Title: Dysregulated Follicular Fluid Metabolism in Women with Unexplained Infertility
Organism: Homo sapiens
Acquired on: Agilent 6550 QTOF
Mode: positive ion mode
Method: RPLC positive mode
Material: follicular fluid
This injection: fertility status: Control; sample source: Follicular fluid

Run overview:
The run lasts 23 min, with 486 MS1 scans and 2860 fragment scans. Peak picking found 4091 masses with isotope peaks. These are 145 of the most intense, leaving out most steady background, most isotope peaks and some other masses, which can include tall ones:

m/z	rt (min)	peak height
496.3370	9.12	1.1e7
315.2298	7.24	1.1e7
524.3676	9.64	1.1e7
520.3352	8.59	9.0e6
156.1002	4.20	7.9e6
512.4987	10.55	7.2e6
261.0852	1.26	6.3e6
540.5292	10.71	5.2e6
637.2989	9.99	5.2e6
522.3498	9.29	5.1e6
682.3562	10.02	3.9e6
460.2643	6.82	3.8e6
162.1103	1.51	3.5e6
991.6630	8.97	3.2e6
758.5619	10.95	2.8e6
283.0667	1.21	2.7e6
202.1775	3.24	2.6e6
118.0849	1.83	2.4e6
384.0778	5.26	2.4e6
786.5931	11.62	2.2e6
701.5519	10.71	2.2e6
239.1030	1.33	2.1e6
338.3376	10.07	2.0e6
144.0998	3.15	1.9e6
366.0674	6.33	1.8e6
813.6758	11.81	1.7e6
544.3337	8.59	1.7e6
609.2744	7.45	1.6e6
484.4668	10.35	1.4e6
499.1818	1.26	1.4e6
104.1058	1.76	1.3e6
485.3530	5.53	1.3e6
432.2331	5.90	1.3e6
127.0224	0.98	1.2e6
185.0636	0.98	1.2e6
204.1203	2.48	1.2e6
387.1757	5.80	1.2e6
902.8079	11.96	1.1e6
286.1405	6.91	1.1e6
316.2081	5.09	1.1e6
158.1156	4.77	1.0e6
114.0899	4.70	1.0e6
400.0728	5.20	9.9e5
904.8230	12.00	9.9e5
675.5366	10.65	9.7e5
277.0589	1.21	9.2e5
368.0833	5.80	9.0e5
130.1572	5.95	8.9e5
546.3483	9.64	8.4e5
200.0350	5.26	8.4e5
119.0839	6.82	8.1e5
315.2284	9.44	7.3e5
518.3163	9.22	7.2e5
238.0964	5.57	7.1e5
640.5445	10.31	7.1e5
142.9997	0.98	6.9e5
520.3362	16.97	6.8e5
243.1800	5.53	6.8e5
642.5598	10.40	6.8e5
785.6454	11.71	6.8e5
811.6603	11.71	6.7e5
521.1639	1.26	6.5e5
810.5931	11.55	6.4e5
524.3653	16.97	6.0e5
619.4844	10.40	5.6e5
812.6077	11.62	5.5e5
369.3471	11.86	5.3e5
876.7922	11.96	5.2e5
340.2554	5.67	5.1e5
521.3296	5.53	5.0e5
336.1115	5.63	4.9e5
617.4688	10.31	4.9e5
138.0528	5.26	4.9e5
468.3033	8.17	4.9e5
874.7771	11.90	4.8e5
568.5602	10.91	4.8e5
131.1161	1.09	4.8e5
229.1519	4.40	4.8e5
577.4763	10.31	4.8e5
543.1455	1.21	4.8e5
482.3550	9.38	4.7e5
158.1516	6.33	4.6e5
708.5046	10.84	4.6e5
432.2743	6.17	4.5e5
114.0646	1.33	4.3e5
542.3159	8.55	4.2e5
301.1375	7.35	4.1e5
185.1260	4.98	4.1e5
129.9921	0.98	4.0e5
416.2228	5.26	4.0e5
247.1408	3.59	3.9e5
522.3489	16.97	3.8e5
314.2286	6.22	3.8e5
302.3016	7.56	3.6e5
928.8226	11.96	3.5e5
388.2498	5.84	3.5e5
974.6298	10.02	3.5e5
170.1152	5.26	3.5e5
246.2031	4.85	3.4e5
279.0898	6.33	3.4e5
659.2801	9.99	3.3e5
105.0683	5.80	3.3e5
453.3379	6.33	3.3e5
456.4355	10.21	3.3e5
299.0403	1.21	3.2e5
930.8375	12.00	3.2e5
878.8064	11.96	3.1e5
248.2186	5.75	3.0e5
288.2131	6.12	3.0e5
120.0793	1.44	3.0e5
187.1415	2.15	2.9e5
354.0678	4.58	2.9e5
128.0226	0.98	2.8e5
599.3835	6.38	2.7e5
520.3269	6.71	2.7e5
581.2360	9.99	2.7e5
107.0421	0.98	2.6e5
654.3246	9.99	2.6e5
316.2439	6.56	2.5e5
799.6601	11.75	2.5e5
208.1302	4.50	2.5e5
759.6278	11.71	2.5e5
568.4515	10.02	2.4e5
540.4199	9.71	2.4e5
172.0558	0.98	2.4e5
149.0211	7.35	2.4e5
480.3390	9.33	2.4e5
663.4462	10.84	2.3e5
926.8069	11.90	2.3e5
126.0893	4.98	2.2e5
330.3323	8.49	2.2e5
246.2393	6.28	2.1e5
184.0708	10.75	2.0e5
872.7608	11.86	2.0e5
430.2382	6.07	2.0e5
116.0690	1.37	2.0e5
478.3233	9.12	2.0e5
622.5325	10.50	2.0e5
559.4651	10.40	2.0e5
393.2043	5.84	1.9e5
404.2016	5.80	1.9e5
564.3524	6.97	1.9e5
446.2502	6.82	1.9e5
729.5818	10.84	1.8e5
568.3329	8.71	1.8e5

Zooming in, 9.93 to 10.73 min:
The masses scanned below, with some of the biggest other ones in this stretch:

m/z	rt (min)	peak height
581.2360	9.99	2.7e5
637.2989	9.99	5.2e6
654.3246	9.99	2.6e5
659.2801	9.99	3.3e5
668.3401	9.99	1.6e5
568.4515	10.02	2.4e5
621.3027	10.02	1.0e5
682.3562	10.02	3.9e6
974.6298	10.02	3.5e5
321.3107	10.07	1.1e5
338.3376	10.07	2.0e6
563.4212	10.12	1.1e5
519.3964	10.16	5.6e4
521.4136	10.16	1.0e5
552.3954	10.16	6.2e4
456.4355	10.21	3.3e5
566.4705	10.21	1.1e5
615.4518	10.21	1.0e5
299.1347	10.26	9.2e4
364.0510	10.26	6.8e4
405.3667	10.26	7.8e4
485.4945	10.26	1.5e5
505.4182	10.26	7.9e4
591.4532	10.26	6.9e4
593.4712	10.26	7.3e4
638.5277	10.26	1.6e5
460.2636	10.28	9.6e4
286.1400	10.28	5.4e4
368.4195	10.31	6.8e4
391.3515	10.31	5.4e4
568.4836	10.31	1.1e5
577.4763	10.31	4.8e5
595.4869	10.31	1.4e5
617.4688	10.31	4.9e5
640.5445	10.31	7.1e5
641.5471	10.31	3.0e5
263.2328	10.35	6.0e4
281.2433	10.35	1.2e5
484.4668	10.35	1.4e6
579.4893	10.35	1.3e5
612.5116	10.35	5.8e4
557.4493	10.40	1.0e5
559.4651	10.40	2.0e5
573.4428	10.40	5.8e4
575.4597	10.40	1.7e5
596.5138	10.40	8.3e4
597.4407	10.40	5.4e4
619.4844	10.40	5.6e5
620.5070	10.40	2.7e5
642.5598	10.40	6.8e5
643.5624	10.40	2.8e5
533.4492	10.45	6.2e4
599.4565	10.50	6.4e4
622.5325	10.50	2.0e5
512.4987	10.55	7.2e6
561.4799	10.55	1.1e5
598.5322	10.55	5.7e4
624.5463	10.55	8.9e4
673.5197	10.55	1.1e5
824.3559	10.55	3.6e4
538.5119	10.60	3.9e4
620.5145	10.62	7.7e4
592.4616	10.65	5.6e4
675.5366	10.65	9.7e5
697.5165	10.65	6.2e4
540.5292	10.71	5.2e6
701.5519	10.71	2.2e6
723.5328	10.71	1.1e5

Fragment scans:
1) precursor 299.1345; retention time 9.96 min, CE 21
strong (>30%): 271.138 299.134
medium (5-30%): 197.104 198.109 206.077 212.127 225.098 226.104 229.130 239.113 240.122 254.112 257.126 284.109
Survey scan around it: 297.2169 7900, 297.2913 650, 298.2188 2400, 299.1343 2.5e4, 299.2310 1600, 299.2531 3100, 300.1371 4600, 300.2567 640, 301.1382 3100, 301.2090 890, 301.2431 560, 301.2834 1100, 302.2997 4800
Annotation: Losses from the precursor: CO to 271.138, CH3NO to 254.112, C2H4O2 to 239.113. No formula scored well. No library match.

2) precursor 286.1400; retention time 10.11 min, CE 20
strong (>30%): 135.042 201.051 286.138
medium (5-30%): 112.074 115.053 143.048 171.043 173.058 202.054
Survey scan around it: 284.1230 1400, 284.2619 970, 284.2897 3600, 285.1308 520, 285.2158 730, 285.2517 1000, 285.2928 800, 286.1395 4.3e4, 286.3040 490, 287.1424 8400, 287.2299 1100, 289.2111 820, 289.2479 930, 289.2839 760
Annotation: Composition C17H20NO3+; not identified further. This scan alone may not settle the call. Some main peaks are unassigned, so the spectrum may be mixed.

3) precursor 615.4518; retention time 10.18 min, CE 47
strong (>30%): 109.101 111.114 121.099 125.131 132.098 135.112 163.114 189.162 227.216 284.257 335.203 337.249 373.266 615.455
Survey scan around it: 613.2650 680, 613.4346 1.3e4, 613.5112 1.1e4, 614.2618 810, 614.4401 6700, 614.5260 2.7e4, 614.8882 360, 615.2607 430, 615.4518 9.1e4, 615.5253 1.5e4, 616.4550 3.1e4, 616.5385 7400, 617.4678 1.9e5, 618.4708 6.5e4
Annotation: Small ions: 125.131 C9H17+, 109.101 C8H13+. No formula scored well. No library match.

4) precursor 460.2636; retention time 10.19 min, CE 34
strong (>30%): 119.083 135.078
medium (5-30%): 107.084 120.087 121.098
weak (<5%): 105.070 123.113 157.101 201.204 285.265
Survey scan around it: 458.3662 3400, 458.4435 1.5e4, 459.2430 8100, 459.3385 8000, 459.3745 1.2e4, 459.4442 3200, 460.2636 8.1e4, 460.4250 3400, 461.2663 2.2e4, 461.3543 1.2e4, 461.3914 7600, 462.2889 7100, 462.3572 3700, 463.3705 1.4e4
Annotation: Small ions: 107.084 C8H11+. No formula scored well. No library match.

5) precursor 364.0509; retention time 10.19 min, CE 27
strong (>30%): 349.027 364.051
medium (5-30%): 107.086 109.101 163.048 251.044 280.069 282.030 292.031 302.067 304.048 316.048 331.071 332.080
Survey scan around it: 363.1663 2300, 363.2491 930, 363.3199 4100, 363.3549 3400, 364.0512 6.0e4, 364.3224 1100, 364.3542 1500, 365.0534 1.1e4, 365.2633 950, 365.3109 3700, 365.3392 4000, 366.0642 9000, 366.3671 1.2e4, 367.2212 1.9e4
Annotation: Losses from the precursor: CH4S to 316.048. Small ions: 109.101 C8H13+. No formula scored well. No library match.

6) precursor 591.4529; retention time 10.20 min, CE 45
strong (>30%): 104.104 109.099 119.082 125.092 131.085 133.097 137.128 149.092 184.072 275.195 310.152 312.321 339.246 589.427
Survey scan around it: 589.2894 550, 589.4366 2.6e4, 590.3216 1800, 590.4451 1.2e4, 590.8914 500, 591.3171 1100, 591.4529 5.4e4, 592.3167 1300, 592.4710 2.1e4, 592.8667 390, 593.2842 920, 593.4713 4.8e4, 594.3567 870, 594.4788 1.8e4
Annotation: Small ions: 131.085 C10H11+, 109.099 C8H13+. No formula scored well. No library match.

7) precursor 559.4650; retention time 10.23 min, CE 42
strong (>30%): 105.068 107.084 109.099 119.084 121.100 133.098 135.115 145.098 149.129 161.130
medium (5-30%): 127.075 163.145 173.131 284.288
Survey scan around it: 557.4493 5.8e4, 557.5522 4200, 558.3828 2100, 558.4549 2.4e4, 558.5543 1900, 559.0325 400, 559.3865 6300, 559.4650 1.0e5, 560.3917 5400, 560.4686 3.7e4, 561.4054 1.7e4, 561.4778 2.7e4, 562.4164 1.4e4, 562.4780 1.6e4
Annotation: Small ions: 173.131 C13H17+, 135.115 C10H15+, 127.075 C7H11O2+, 121.100 C9H13+, 119.084 C9H11+, 107.084 C8H11+. No formula scored well. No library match.

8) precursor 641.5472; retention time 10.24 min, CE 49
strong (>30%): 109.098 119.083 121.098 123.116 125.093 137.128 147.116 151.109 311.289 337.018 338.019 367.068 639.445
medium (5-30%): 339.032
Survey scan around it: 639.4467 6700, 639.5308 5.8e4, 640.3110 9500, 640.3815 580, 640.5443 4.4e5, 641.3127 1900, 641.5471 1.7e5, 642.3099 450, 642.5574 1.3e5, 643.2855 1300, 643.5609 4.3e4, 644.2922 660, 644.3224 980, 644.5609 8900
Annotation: Best ion formula, uncertain: C42H73O4+. Some main peaks are unassigned, so the spectrum may be mixed.

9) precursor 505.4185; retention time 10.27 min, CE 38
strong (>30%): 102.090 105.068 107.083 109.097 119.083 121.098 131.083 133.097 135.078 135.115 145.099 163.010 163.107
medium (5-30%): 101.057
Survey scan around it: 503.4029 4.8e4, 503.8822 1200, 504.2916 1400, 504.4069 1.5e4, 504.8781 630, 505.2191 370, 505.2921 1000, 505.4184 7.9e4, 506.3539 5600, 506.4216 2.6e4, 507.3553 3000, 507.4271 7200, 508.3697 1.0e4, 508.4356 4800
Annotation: Small ions: 135.115 C10H15+. No formula scored well. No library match.

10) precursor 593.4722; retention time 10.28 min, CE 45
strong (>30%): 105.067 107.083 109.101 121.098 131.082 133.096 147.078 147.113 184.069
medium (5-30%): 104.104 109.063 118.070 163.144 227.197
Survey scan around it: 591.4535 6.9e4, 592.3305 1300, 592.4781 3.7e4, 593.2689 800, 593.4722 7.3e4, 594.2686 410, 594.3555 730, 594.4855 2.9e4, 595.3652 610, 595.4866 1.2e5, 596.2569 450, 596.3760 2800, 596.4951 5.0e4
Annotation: Best ion formula, uncertain: C36H65O6+. Some main peaks are unassigned, so the spectrum may be mixed.

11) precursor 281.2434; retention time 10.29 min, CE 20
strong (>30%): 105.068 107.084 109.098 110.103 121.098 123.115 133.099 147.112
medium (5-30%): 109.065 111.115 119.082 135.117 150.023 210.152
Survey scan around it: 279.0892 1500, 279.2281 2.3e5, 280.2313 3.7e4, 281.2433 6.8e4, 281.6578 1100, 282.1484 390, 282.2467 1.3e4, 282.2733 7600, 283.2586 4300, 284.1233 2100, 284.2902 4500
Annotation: No formula scored well. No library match.

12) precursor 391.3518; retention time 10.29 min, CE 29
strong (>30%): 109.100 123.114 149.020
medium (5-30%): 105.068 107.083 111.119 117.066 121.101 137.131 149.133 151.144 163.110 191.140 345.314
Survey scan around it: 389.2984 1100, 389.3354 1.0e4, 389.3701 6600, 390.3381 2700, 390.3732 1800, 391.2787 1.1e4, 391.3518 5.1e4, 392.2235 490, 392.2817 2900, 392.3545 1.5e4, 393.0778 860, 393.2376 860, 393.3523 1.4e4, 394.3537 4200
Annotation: Small ions: 137.131 C10H17+, 121.101 C9H13+, 109.100 C8H13+. No formula scored well. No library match.

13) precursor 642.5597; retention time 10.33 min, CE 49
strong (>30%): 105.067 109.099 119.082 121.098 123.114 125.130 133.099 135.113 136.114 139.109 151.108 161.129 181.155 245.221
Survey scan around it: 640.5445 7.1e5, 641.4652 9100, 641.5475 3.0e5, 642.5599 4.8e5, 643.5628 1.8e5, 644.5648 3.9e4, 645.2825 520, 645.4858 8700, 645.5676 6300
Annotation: Best ion formula, uncertain: C38H76NO6+. This scan alone may not settle the call. Some main peaks are unassigned, so the spectrum may be mixed.

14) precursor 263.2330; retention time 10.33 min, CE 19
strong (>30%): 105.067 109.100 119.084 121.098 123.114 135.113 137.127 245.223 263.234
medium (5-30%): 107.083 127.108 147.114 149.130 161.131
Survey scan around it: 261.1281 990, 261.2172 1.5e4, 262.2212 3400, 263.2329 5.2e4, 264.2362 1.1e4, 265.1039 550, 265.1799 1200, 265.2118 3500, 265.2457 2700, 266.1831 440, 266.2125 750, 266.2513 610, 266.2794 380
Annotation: Losses from the precursor: H2O to 245.223. Candidate ion formulas, none certain: C16H32NaO+, score 0.18. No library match.

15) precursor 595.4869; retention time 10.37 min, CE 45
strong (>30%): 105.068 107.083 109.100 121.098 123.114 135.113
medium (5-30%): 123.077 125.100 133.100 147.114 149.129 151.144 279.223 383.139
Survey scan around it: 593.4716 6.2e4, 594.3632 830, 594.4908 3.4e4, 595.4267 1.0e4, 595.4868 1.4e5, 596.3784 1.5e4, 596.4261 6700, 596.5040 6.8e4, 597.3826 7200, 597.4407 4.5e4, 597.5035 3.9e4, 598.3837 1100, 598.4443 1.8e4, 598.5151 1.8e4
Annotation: Small ions: 133.100 C10H13+, 109.100 C8H13+. No formula scored well. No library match.

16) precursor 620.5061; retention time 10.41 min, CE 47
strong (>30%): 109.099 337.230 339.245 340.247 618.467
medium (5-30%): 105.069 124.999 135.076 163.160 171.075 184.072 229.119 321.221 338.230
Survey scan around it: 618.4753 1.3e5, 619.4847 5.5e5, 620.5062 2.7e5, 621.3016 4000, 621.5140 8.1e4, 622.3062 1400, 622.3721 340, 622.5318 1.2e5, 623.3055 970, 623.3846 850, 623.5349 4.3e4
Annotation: Small ions: 171.075 C7H11N2O3+, 105.069 C8H9+. No formula scored well. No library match.

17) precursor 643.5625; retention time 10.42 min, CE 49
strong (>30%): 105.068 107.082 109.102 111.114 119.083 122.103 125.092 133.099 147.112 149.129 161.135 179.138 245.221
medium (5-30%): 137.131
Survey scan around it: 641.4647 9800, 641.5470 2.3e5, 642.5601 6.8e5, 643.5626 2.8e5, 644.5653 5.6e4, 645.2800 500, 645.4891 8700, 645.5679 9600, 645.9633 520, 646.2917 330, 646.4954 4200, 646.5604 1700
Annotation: Best ion formula, uncertain: C42H75O4+. This scan alone may not settle the call. Some main peaks are unassigned, so the spectrum may be mixed.

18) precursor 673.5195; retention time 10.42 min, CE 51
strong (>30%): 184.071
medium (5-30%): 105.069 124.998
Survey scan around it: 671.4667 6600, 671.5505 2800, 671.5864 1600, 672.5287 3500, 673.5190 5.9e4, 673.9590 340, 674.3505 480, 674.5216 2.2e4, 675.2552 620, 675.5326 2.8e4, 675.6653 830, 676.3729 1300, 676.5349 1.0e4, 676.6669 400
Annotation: Level 3: SM 32:2;O2 | C37H73N2O6P | [M+H]+.
Peaks:
- 184.071: C5H15NO4P+
- 124.998: C2H6O4P+
- 105.069: C8H9+

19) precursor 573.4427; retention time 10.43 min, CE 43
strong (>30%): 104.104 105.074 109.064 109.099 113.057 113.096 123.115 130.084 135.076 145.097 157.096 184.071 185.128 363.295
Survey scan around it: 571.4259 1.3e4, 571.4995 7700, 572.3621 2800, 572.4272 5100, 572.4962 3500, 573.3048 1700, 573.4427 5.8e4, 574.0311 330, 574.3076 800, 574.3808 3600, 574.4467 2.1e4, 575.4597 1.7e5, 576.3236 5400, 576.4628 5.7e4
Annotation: Small ions: 113.096 C7H13O+, 109.099 C8H13+, 109.064 C7H9O+. No formula scored well. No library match.

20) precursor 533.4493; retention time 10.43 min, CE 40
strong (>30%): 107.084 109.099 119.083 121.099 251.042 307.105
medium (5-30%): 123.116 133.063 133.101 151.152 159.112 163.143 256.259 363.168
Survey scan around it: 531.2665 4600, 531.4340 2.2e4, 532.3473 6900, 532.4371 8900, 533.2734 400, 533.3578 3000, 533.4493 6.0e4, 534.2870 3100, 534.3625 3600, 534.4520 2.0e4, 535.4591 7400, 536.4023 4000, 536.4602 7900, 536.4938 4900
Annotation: Small ions: 123.116 C9H15+, 107.084 C8H11+. No formula scored well. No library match.

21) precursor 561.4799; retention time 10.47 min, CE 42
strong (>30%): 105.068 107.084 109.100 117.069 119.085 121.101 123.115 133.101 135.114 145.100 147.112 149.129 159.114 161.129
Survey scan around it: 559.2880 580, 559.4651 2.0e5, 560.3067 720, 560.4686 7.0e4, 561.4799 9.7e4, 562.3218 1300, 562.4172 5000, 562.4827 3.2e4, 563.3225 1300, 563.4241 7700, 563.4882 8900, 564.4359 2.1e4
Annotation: Best ion formula, uncertain: C36H65O4+. This scan alone may not settle the call. Some main peaks are unassigned, so the spectrum may be mixed.

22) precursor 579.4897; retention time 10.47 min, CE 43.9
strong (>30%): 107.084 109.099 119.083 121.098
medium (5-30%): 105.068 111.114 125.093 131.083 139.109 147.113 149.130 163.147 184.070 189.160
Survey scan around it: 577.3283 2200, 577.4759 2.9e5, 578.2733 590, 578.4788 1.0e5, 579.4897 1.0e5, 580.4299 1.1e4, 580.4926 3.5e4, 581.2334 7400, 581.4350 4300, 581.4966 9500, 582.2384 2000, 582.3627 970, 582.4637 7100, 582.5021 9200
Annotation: Small ions: 163.147 C12H19+, 149.130 C11H17+, 107.084 C8H11+. No formula scored well. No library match.

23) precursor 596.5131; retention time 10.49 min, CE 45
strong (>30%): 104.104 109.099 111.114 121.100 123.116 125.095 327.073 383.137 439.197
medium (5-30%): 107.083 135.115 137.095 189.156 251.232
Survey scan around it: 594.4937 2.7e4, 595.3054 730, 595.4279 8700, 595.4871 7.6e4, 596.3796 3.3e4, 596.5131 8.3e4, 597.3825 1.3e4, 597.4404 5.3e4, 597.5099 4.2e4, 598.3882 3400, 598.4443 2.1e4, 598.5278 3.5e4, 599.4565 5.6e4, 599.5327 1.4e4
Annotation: Small ions: 135.115 C10H15+, 123.116 C9H15+, 121.100 C9H13+, 109.099 C8H13+. No formula scored well. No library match.

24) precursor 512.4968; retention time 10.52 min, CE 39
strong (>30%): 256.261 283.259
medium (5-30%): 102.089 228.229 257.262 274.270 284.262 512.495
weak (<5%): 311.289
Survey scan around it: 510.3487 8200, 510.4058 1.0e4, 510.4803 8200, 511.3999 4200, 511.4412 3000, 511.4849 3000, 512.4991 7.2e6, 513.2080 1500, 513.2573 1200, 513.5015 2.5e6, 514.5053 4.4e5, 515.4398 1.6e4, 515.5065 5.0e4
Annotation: Composition C32H66NO3+; not identified further. Confidence 0.94.
Peaks:
- 512.495: C32H66NO3+ precursor
- 283.259: C18H35O2+
- 274.270: C16H36NO2+
- 256.261: C16H34NO+
- 228.229: C14H30NO+

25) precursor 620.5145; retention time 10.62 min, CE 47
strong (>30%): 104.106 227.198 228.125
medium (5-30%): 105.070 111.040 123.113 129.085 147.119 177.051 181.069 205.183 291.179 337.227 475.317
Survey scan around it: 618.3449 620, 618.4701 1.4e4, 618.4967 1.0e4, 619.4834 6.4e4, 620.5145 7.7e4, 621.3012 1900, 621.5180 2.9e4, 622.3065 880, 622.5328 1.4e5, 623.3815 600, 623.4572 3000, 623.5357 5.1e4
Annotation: Small ions: 105.070 C8H9+, 104.106 C5H14NO+. Possible markers: 104.106 (choline). No formula scored well. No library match.

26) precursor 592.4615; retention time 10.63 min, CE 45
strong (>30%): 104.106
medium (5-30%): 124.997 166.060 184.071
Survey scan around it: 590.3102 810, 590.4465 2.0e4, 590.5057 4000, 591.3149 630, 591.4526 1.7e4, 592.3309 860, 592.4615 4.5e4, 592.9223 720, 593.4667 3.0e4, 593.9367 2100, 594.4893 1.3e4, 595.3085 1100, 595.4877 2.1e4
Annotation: [M+H]+ of LPC O-24:1, C32H66NO6P. Confidence 0.91.
Peaks:
- 104.106: C5H14NO+

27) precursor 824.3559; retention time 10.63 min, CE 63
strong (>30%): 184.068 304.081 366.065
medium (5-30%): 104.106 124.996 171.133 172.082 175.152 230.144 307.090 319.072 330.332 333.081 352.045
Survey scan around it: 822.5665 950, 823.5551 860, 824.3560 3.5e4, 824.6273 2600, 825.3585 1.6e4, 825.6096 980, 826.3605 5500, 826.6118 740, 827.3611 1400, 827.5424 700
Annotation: Small ions: 104.106 C5H14NO+. No formula scored well. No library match.

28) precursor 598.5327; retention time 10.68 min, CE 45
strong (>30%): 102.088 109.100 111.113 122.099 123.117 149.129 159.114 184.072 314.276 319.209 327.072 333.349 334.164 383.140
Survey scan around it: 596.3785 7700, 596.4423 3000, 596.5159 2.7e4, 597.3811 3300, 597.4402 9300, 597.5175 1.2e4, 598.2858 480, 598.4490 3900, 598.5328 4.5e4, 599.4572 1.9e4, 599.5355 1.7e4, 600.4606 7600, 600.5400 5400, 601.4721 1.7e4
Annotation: Small ions: 123.117 C9H15+, 109.100 C8H13+. No formula scored well. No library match.

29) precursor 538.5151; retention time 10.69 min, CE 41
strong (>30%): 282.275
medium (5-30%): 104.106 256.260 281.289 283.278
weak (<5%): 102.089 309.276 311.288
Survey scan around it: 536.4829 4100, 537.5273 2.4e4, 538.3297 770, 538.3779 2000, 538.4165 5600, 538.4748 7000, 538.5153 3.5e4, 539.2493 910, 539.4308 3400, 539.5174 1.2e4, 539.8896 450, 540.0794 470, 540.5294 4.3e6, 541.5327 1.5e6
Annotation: Best ion formula, uncertain: C34H68NO3+. Another ion of the same compound would help confirm this. Some main peaks are unassigned, so the spectrum may be mixed.

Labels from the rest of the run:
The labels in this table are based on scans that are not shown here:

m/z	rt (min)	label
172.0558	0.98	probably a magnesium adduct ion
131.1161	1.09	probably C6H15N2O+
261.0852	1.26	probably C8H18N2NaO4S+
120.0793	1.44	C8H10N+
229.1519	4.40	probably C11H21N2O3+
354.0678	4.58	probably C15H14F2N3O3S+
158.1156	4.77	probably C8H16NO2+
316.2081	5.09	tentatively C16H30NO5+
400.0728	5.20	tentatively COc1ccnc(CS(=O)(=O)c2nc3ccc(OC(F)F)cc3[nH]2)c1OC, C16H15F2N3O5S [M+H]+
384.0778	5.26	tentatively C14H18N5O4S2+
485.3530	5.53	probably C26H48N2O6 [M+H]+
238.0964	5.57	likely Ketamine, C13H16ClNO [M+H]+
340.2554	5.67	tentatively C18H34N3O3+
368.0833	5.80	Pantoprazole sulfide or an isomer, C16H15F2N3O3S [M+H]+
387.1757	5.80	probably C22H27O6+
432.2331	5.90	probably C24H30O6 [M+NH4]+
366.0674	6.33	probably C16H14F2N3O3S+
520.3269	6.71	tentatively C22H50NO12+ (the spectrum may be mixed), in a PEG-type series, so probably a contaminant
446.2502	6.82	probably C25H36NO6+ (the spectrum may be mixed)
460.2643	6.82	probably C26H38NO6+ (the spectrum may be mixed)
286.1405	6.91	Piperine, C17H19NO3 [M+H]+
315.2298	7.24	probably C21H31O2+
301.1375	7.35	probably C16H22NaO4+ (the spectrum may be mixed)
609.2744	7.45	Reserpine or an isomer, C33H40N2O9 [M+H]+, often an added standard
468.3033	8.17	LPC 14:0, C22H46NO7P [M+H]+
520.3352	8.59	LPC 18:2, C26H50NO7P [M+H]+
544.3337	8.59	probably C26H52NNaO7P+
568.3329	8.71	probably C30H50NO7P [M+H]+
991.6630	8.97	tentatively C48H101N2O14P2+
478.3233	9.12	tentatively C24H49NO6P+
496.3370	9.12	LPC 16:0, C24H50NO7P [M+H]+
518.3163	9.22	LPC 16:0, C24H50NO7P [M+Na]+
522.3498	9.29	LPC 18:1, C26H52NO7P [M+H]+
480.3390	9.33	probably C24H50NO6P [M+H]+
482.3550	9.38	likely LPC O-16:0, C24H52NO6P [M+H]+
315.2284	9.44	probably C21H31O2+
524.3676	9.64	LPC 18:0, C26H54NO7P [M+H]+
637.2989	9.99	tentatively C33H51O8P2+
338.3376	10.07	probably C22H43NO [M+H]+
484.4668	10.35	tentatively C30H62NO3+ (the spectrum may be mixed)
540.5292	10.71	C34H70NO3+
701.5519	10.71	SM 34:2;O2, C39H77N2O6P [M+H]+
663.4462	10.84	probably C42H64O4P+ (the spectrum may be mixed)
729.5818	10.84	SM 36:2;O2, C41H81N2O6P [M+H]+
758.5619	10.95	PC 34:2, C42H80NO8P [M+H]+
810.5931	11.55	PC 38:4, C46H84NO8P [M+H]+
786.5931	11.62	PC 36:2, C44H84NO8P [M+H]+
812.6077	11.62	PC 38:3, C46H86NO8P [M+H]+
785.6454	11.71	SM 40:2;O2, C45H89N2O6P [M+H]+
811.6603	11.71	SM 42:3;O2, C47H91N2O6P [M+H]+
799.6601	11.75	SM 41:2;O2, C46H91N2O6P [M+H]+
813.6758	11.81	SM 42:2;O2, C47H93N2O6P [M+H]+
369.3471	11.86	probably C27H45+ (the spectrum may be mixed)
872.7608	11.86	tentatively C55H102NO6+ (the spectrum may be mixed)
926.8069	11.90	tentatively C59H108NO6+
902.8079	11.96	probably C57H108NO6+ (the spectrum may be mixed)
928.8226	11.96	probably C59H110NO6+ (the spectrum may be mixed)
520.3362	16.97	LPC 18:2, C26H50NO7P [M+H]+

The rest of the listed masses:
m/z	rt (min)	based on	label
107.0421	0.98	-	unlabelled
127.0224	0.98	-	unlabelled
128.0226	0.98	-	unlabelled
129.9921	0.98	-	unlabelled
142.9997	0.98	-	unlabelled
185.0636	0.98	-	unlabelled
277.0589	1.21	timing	probably [M+K]+ of the molecule that gives 261.0852 (C8H18N2O4S)
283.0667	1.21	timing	probably [M+2Na-H]+ of the molecule that gives 261.0852 (C8H18N2O4S)
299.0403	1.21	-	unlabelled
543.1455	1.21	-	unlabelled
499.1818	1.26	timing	probably [2M+Na]+ of the molecule that gives 261.0852 (C8H18N2O4S)
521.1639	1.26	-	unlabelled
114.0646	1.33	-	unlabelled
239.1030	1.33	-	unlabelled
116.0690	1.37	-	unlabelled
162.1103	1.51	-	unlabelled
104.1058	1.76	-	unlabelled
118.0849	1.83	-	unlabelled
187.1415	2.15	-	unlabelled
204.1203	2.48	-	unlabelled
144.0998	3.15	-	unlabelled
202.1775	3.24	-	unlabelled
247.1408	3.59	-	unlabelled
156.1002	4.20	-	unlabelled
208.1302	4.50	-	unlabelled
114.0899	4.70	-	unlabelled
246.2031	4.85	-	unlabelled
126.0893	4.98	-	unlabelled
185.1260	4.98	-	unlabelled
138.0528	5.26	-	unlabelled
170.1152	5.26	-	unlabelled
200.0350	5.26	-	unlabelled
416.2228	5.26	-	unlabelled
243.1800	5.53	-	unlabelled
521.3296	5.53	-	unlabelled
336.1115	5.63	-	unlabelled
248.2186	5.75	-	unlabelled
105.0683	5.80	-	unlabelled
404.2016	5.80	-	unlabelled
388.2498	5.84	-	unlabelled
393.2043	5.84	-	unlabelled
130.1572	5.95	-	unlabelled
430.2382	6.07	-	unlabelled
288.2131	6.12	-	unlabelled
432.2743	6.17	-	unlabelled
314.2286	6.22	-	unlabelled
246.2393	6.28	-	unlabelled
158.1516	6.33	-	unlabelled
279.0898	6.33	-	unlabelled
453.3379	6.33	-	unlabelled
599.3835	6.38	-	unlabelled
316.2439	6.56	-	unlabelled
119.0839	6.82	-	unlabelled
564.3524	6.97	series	probably an ethoxylated polymer, in a series 44.026 Da apart in neutral mass
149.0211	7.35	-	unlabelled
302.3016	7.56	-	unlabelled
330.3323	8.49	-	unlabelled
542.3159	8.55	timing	probably [M+Na]+ of the molecule that gives 520.3352 (LPC 18:2)
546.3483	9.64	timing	probably [M+Na]+ of the molecule that gives 524.3676 (LPC 18:0)
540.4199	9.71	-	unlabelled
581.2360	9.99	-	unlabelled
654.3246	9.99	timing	probably [M+NH4]+ of the molecule that gives 637.2989 (tentatively C33H50O8P2)
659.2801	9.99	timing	probably [M+Na]+ of the molecule that gives 637.2989 (tentatively C33H50O8P2)
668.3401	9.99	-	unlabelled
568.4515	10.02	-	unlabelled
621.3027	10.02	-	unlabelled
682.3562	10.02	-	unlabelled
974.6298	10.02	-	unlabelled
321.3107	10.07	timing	probably [M+H-NH3]+ of the molecule that gives 338.3376 (C22H43NO)
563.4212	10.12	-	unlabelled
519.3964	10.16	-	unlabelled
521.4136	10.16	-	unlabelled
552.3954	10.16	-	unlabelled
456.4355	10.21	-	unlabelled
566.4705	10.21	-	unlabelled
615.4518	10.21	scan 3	unlabelled
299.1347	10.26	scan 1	unlabelled
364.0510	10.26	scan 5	unlabelled
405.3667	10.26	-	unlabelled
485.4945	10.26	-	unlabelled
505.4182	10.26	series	probably an ethoxylated polymer, in a series 44.026 Da apart in neutral mass
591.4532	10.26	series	probably an ethoxylated polymer, in a series 44.026 Da apart in neutral mass
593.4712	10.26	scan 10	tentatively C36H65O6+ (the spectrum may be mixed), in a PEG-type series, so probably a contaminant
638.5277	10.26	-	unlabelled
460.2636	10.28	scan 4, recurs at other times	unlabelled (perhaps background, or a peak's tail)
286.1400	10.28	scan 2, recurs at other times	probably C17H20NO3+ (the spectrum may be mixed) (perhaps background, or a peak's tail)
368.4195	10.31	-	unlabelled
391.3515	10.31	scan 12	unlabelled
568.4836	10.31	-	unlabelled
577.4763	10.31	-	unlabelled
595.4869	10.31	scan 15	unlabelled
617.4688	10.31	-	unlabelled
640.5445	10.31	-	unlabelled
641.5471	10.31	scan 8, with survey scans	probably an isotope peak of 640.5445, and not the ion that its scan alone suggests
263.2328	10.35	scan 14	unlabelled
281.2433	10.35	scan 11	unlabelled
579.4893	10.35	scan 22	unlabelled
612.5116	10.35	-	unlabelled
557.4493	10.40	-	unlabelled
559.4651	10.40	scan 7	unlabelled
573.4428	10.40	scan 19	unlabelled
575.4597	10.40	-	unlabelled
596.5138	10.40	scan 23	unlabelled
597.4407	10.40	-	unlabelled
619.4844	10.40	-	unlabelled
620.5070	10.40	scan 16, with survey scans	probably an isotope peak of 619.4844
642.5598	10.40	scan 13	tentatively C38H76NO6+ (the spectrum may be mixed)
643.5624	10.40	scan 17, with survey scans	probably an isotope peak of 642.5598, and not the ion that its scan alone suggests
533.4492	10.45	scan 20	unlabelled
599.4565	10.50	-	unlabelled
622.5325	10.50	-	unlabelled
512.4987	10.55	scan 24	C32H66NO3+
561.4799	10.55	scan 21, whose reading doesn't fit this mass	unlabelled
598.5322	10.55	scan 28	unlabelled
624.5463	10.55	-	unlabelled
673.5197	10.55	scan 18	SM 32:2;O2, C37H73N2O6P [M+H]+
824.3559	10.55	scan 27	unlabelled
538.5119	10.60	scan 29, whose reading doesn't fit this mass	unlabelled
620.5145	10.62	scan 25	unlabelled
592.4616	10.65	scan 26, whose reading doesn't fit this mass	unlabelled
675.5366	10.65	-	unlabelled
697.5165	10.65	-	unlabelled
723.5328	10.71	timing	probably [M+Na]+ of the molecule that gives 701.5519 (SM 34:2;O2)
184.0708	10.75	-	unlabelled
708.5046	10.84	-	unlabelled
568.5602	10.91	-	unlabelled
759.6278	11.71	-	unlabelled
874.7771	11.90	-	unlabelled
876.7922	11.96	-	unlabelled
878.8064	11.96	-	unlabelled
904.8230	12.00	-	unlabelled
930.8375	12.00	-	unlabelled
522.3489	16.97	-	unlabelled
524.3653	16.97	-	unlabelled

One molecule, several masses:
- At 1.26 min, 4 masses probably come from one molecule, C8H18N2O4S: 261.0852 [M+Na]+, 277.0589 [M+K]+, 283.0667 [M+2Na-H]+ and 499.1818 [2M+Na]+.
- At 8.59 min, 2 masses probably come from one molecule, LPC 18:2 (C26H50NO7P): 520.3352 [M+H]+ and 542.3159 [M+Na]+.
- At 9.64 min, 2 masses probably come from one molecule, LPC 18:0 (C26H54NO7P): 524.3676 [M+H]+ and 546.3483 [M+Na]+.
- At 9.99 min, 3 masses probably come from one molecule, C33H50O8P2: 637.2989 [M+H]+, 659.2801 [M+Na]+ and 654.3246 [M+NH4]+.
- At 10.07 min, 2 masses probably come from one molecule, C22H43NO: 338.3376 [M+H]+ and 321.3107 [M+H-NH3]+.
- At 10.71 min, 2 masses probably come from one molecule, SM 34:2;O2 (C39H77N2O6P): 701.5519 [M+H]+ and 723.5328 [M+Na]+.